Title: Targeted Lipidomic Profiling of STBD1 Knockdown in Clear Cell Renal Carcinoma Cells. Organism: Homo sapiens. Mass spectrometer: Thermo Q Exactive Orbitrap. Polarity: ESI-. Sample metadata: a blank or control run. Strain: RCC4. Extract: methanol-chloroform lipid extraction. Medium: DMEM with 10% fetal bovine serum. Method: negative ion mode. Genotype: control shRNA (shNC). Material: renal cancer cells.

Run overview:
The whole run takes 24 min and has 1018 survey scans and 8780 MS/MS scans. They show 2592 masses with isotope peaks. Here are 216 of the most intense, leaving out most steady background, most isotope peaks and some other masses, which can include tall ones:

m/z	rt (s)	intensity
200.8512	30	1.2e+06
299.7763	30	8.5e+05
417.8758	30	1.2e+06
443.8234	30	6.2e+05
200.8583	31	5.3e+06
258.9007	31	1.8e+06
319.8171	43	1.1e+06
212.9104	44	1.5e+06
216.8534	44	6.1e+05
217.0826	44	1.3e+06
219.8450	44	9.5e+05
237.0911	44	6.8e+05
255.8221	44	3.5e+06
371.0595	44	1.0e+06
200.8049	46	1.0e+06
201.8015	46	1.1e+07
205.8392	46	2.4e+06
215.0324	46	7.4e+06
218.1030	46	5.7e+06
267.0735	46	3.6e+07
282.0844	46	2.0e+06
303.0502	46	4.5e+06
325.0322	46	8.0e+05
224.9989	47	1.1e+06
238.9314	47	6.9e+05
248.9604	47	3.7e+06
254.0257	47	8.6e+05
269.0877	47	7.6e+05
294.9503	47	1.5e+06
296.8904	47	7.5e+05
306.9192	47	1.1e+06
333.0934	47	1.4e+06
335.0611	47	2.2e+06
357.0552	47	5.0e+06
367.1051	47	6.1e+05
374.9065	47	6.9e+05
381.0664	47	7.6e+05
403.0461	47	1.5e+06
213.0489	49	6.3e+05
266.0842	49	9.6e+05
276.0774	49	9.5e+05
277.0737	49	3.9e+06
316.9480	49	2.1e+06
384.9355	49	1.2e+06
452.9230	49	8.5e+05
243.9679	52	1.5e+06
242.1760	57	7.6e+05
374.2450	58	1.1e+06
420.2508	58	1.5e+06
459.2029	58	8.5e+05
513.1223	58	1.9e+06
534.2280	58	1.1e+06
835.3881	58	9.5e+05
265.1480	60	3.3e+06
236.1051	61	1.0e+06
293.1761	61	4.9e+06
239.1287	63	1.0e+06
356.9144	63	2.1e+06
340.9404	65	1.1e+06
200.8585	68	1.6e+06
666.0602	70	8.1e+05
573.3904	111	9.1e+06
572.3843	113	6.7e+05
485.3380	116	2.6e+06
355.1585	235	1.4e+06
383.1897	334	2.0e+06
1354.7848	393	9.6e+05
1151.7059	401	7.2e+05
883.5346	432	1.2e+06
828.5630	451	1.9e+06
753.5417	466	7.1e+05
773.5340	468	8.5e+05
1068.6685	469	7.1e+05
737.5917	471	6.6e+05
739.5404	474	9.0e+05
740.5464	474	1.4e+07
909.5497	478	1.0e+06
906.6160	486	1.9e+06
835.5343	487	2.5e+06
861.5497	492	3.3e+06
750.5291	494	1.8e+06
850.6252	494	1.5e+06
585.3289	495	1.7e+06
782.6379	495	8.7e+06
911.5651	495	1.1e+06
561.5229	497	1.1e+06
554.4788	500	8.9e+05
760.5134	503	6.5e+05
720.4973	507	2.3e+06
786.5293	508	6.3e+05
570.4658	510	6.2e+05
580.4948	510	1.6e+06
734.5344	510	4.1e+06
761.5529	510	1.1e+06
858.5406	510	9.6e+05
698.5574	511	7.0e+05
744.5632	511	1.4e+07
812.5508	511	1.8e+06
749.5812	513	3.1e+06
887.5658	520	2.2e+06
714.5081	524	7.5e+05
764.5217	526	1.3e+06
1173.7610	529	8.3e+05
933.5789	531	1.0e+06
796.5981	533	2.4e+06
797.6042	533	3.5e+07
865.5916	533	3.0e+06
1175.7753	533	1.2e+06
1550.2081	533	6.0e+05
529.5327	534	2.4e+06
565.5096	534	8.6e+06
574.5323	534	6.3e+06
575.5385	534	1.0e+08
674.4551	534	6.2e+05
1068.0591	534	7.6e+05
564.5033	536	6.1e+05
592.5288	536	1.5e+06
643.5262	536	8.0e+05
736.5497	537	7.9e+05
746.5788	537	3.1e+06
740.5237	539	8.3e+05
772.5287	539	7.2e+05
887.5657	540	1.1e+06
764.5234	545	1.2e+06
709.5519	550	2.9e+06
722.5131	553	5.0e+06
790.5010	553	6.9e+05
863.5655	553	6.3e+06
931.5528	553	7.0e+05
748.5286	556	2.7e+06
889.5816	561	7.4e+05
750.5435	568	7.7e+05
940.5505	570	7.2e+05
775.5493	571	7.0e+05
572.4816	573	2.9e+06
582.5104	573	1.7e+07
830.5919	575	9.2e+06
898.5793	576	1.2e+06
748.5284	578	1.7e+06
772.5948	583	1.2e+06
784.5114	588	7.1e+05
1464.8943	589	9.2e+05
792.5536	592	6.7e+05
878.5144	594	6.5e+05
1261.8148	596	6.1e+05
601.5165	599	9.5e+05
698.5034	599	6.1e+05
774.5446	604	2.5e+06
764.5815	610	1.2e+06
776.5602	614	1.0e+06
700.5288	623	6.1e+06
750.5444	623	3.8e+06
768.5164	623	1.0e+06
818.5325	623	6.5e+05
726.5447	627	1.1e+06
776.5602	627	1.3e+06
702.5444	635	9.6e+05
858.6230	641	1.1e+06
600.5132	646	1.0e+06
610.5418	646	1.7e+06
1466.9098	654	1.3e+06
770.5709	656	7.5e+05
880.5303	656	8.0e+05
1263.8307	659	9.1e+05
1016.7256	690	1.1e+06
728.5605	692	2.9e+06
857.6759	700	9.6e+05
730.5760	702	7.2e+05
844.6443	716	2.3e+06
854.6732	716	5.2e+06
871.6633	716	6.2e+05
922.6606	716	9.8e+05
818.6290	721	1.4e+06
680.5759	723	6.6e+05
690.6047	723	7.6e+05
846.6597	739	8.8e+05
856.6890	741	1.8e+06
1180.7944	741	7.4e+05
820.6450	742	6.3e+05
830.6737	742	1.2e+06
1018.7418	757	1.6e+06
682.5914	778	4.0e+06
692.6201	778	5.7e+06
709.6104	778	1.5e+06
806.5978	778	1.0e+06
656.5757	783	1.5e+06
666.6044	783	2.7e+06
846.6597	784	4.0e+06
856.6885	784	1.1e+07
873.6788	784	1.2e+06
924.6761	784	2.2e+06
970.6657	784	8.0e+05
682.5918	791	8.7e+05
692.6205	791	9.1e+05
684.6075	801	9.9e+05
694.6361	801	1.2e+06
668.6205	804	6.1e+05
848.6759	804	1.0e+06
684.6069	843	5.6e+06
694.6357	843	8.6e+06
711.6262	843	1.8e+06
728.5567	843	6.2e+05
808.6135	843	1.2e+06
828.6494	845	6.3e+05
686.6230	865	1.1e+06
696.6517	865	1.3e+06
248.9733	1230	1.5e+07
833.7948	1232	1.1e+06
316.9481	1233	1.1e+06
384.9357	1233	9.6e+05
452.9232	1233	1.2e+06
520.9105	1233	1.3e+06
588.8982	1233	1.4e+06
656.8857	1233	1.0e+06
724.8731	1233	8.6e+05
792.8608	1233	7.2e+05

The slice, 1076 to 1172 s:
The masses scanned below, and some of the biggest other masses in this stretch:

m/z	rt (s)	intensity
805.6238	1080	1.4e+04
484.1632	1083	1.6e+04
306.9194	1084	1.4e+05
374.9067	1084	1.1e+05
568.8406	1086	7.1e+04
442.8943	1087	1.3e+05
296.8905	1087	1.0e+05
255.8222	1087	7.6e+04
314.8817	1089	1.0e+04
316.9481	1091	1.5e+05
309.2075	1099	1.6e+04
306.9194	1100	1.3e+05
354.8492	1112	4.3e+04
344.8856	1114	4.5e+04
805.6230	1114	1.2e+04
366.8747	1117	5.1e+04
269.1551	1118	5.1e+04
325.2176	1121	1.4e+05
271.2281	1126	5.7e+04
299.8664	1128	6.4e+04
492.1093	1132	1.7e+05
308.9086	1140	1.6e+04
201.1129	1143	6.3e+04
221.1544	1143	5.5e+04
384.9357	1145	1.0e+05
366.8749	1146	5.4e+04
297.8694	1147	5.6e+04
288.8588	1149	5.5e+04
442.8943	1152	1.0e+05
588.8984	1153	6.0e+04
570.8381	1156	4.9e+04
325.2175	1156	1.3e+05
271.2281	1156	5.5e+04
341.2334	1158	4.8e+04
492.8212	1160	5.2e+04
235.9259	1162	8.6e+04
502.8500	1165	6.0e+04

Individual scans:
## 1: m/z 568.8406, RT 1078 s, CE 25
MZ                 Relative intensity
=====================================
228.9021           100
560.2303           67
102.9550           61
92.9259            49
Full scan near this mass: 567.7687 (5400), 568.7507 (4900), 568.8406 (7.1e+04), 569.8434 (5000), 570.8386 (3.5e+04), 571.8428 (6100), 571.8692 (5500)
Reads as inorganic or metal-containing ion.

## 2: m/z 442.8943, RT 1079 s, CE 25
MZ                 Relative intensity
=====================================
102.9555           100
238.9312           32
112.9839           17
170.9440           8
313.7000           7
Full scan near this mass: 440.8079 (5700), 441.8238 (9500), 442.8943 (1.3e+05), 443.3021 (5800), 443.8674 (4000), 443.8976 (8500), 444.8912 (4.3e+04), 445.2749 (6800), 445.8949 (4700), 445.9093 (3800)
Reads as inorganic or metal-containing ion.

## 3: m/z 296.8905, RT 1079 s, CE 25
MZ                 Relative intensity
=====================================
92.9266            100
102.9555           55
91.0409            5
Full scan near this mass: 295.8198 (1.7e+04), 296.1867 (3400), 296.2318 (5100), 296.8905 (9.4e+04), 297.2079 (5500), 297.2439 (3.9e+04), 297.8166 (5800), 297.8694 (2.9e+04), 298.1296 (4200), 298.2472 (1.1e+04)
Probably not a sample metabolite as such: salt cluster ion, C3H3O6Cl2Na4-. This scan alone may not settle the call.

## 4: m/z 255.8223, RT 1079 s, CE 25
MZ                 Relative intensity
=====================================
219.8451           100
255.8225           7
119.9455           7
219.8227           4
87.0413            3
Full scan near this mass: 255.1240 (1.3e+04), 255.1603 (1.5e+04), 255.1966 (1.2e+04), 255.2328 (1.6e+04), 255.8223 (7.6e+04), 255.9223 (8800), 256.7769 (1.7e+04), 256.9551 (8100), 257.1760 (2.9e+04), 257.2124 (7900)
Reads as inorganic or metal-containing ion.

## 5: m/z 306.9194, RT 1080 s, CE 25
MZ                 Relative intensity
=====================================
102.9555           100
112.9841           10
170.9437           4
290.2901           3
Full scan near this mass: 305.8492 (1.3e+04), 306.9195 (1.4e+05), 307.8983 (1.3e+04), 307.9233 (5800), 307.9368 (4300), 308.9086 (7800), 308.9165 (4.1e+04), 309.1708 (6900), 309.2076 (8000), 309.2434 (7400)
Reads as inorganic or metal-containing ion.

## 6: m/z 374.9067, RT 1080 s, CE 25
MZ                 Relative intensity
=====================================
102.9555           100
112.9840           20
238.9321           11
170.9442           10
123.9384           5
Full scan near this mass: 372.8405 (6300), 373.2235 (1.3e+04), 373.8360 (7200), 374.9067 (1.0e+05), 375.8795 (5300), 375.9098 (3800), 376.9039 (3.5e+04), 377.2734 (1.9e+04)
Probably not a sample metabolite as such: salt cluster ion, C5H5O10ClNa5-.

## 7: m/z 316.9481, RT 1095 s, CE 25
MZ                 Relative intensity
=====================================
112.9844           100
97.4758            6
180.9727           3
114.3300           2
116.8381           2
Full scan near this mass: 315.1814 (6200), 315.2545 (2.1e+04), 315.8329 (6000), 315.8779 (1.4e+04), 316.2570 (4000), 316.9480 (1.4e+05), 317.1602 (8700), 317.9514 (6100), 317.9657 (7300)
Probably not a sample metabolite as such: salt cluster ion, C5HO6F6Na2-. This scan alone may not settle the call.

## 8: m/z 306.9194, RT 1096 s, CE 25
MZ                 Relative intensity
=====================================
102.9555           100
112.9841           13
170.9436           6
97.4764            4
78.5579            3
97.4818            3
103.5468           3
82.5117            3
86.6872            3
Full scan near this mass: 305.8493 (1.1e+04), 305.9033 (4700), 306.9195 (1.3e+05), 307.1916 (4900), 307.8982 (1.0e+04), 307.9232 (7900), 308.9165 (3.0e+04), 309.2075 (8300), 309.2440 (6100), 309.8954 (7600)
Reads as inorganic or metal-containing ion.

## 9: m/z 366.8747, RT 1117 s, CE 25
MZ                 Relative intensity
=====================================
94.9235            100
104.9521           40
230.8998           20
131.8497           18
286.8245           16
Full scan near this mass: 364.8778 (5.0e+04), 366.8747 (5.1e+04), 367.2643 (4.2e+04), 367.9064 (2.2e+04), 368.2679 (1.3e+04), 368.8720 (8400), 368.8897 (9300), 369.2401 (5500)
Reads as inorganic or metal-containing ion. This scan alone may not settle the call.

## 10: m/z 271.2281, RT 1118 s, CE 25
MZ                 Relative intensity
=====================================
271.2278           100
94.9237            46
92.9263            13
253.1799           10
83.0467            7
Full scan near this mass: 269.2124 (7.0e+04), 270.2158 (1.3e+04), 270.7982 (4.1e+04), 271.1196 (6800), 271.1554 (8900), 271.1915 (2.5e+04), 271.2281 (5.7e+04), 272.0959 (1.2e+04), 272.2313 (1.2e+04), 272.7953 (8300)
Tentative composition C16H31O3-. This scan alone may not settle the call. The spectrum may be mixed.

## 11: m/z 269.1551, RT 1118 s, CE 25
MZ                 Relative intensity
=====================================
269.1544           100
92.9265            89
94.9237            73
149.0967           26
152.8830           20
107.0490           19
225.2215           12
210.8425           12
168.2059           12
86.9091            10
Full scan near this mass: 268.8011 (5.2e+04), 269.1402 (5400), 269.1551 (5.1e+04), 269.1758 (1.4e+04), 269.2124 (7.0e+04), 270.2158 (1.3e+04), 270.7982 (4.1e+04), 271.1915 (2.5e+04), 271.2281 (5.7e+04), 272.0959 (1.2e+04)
Tentative composition C18H21O2-. The spectrum may be mixed.

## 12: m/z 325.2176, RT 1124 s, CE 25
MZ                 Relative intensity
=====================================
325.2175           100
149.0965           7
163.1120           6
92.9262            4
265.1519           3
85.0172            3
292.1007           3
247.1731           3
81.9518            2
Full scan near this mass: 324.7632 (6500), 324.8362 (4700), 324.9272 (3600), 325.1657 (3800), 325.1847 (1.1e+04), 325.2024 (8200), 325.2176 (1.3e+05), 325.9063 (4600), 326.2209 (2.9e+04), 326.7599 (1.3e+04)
Tentative composition C22H29O2-.

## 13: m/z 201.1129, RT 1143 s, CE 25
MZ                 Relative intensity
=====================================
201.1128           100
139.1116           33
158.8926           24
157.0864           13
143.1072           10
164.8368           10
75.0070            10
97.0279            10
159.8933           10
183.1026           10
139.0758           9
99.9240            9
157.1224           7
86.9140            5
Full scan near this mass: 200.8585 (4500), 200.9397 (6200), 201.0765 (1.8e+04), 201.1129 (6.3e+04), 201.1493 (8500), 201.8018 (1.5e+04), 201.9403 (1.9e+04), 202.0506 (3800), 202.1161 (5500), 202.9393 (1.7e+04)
Tentative composition C10H17O4-. This spectrum alone may not be enough to confirm it.

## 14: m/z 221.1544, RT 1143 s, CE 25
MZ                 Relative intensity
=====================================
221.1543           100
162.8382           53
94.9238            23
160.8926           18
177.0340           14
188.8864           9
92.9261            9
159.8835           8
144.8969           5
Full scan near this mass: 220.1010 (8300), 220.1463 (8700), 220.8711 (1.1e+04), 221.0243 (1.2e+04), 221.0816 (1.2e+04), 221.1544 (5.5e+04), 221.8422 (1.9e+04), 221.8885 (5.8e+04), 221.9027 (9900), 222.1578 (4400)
Composition C14H21O2-; not identified further. May be an in-source fragment.

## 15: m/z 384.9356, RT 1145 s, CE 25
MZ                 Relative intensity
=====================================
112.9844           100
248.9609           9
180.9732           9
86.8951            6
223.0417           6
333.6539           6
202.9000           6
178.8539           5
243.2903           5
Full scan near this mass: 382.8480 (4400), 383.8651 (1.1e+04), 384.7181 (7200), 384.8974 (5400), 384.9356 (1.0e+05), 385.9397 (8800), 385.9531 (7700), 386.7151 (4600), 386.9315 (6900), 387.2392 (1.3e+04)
Probably not a sample metabolite as such: salt cluster ion, C6O6F9Na2-.

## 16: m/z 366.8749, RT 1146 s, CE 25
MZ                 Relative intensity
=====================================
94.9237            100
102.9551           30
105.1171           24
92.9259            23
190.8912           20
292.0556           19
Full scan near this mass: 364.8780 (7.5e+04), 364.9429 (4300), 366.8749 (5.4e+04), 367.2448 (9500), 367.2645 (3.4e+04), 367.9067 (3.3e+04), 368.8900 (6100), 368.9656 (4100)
Reads as inorganic or metal-containing ion.

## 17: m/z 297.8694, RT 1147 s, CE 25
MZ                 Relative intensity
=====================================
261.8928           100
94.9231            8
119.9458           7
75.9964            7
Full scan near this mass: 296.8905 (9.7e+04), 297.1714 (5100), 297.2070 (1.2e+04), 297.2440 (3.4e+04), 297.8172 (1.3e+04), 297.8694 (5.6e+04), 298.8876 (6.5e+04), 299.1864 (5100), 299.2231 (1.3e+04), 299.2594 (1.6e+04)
Reads as inorganic or metal-containing ion.

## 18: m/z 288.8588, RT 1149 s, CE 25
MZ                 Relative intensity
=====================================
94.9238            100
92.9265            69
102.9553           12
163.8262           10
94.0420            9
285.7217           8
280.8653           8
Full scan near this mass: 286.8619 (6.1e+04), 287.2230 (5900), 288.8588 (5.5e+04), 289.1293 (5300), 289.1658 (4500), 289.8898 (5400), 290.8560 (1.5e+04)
Reads as inorganic or metal-containing ion.

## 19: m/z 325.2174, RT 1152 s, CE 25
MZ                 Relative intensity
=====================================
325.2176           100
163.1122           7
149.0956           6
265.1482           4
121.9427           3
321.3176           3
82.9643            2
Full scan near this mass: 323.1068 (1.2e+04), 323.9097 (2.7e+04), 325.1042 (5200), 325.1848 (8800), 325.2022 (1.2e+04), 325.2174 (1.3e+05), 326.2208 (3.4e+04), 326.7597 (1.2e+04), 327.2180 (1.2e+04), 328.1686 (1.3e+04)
Tentative composition C22H29O2-.

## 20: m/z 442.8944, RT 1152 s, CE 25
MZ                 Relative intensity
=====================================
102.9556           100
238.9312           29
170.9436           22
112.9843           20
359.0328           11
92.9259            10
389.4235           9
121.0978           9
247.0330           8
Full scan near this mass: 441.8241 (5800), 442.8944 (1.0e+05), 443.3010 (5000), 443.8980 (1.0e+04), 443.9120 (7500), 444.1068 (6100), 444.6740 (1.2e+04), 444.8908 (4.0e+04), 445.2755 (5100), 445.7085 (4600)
Reads as inorganic or metal-containing ion.

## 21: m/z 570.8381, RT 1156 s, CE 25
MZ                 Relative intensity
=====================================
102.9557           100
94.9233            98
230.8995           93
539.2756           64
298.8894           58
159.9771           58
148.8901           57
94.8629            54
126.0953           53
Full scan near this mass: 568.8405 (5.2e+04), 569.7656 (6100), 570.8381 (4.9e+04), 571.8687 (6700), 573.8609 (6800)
Reads as inorganic or metal-containing ion.

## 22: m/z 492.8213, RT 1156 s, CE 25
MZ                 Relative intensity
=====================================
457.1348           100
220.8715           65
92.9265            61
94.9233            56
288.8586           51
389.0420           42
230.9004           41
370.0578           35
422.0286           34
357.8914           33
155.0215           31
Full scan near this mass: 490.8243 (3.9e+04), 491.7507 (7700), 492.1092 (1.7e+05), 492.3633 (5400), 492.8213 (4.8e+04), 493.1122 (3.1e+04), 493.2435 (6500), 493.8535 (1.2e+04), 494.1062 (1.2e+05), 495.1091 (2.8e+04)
Reads as inorganic or metal-containing ion.

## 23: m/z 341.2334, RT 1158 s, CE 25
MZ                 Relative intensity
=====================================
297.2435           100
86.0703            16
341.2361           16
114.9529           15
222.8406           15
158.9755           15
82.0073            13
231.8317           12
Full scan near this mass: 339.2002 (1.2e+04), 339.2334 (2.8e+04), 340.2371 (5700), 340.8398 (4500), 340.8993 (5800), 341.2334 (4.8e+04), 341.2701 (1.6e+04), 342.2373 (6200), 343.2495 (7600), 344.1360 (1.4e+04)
Tentative composition C19H33O5-.
Peaks:
341.2361: C19H33O5- precursor
297.2435: C18H33O3- loss of CO2

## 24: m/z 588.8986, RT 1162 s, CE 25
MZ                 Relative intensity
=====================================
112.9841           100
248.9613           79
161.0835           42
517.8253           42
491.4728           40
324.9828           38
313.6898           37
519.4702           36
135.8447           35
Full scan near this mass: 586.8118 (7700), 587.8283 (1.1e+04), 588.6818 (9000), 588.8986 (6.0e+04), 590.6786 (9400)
Reads as inorganic or metal-containing ion.

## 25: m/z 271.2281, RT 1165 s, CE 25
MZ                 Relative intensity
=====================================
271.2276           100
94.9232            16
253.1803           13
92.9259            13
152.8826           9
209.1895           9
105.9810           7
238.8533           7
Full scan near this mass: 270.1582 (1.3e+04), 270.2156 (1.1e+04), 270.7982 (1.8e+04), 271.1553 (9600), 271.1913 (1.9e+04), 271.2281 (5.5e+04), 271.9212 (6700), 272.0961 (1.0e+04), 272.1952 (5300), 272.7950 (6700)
Reads as inorganic or metal-containing ion.

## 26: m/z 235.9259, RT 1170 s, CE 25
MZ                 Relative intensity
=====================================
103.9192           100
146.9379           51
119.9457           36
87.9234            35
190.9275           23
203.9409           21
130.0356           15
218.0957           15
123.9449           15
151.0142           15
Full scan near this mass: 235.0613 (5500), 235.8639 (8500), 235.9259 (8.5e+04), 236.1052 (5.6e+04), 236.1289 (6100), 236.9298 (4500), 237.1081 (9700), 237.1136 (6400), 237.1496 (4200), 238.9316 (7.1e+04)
Reads as inorganic or metal-containing ion.

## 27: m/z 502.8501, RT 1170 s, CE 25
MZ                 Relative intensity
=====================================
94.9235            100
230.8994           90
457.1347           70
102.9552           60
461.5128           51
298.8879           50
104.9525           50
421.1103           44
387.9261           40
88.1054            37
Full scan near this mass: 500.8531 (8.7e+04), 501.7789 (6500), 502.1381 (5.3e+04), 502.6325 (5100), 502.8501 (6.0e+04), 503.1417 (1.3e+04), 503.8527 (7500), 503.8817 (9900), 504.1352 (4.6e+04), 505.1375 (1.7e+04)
Reads as inorganic or metal-containing ion.

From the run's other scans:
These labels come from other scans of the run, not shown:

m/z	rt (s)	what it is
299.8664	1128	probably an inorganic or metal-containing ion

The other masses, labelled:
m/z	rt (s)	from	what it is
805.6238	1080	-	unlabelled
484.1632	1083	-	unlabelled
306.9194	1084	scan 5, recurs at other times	probably an inorganic or metal-containing ion (perhaps background, or a peak's tail)
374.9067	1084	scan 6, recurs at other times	probably a salt cluster ion (perhaps background, or a peak's tail)
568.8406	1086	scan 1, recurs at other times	probably an inorganic or metal-containing ion (perhaps background, or a peak's tail)
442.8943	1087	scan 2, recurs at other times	probably an inorganic or metal-containing ion (perhaps background, or a peak's tail)
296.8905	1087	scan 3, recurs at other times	probably a salt cluster ion (perhaps background, or a peak's tail)
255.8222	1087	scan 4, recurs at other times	probably an inorganic or metal-containing ion (perhaps background, or a peak's tail)
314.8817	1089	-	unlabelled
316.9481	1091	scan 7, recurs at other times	probably a salt cluster ion (perhaps background, or a peak's tail)
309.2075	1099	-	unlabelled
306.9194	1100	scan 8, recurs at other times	probably an inorganic or metal-containing ion (perhaps background, or a peak's tail)
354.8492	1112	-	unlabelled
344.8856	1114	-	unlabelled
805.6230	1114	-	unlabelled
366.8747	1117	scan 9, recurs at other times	probably an inorganic or metal-containing ion (perhaps background, or a peak's tail)
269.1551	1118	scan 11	tentatively C18H21O2- (the spectrum may be mixed)
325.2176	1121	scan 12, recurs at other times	tentatively C22H29O2- (perhaps background, or a peak's tail)
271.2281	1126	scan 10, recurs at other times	tentatively C16H31O3- (the spectrum may be mixed) (perhaps background, or a peak's tail)
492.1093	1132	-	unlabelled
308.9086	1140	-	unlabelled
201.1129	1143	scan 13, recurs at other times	tentatively C10H17O4- (perhaps background, or a peak's tail)
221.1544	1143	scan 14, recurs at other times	probably C14H21O2- (perhaps background, or a peak's tail)
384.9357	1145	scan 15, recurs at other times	probably a salt cluster ion (perhaps background, or a peak's tail)
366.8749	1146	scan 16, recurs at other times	probably an inorganic or metal-containing ion (perhaps background, or a peak's tail)
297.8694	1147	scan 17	probably an inorganic or metal-containing ion
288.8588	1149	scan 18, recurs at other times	probably an inorganic or metal-containing ion (perhaps background, or a peak's tail)
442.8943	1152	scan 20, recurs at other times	probably an inorganic or metal-containing ion (perhaps background, or a peak's tail)
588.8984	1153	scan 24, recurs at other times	probably an inorganic or metal-containing ion (perhaps background, or a peak's tail)
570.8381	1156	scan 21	probably an inorganic or metal-containing ion
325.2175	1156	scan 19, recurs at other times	tentatively C22H29O2- (perhaps background, or a peak's tail)
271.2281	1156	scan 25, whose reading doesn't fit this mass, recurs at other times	unlabelled (perhaps background, or a peak's tail)
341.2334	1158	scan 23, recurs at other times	tentatively C19H33O5- (perhaps background, or a peak's tail)
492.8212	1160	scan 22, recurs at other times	probably an inorganic or metal-containing ion (perhaps background, or a peak's tail)
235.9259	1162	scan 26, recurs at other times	probably an inorganic or metal-containing ion (perhaps background, or a peak's tail)
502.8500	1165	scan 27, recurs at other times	probably an inorganic or metal-containing ion (perhaps background, or a peak's tail)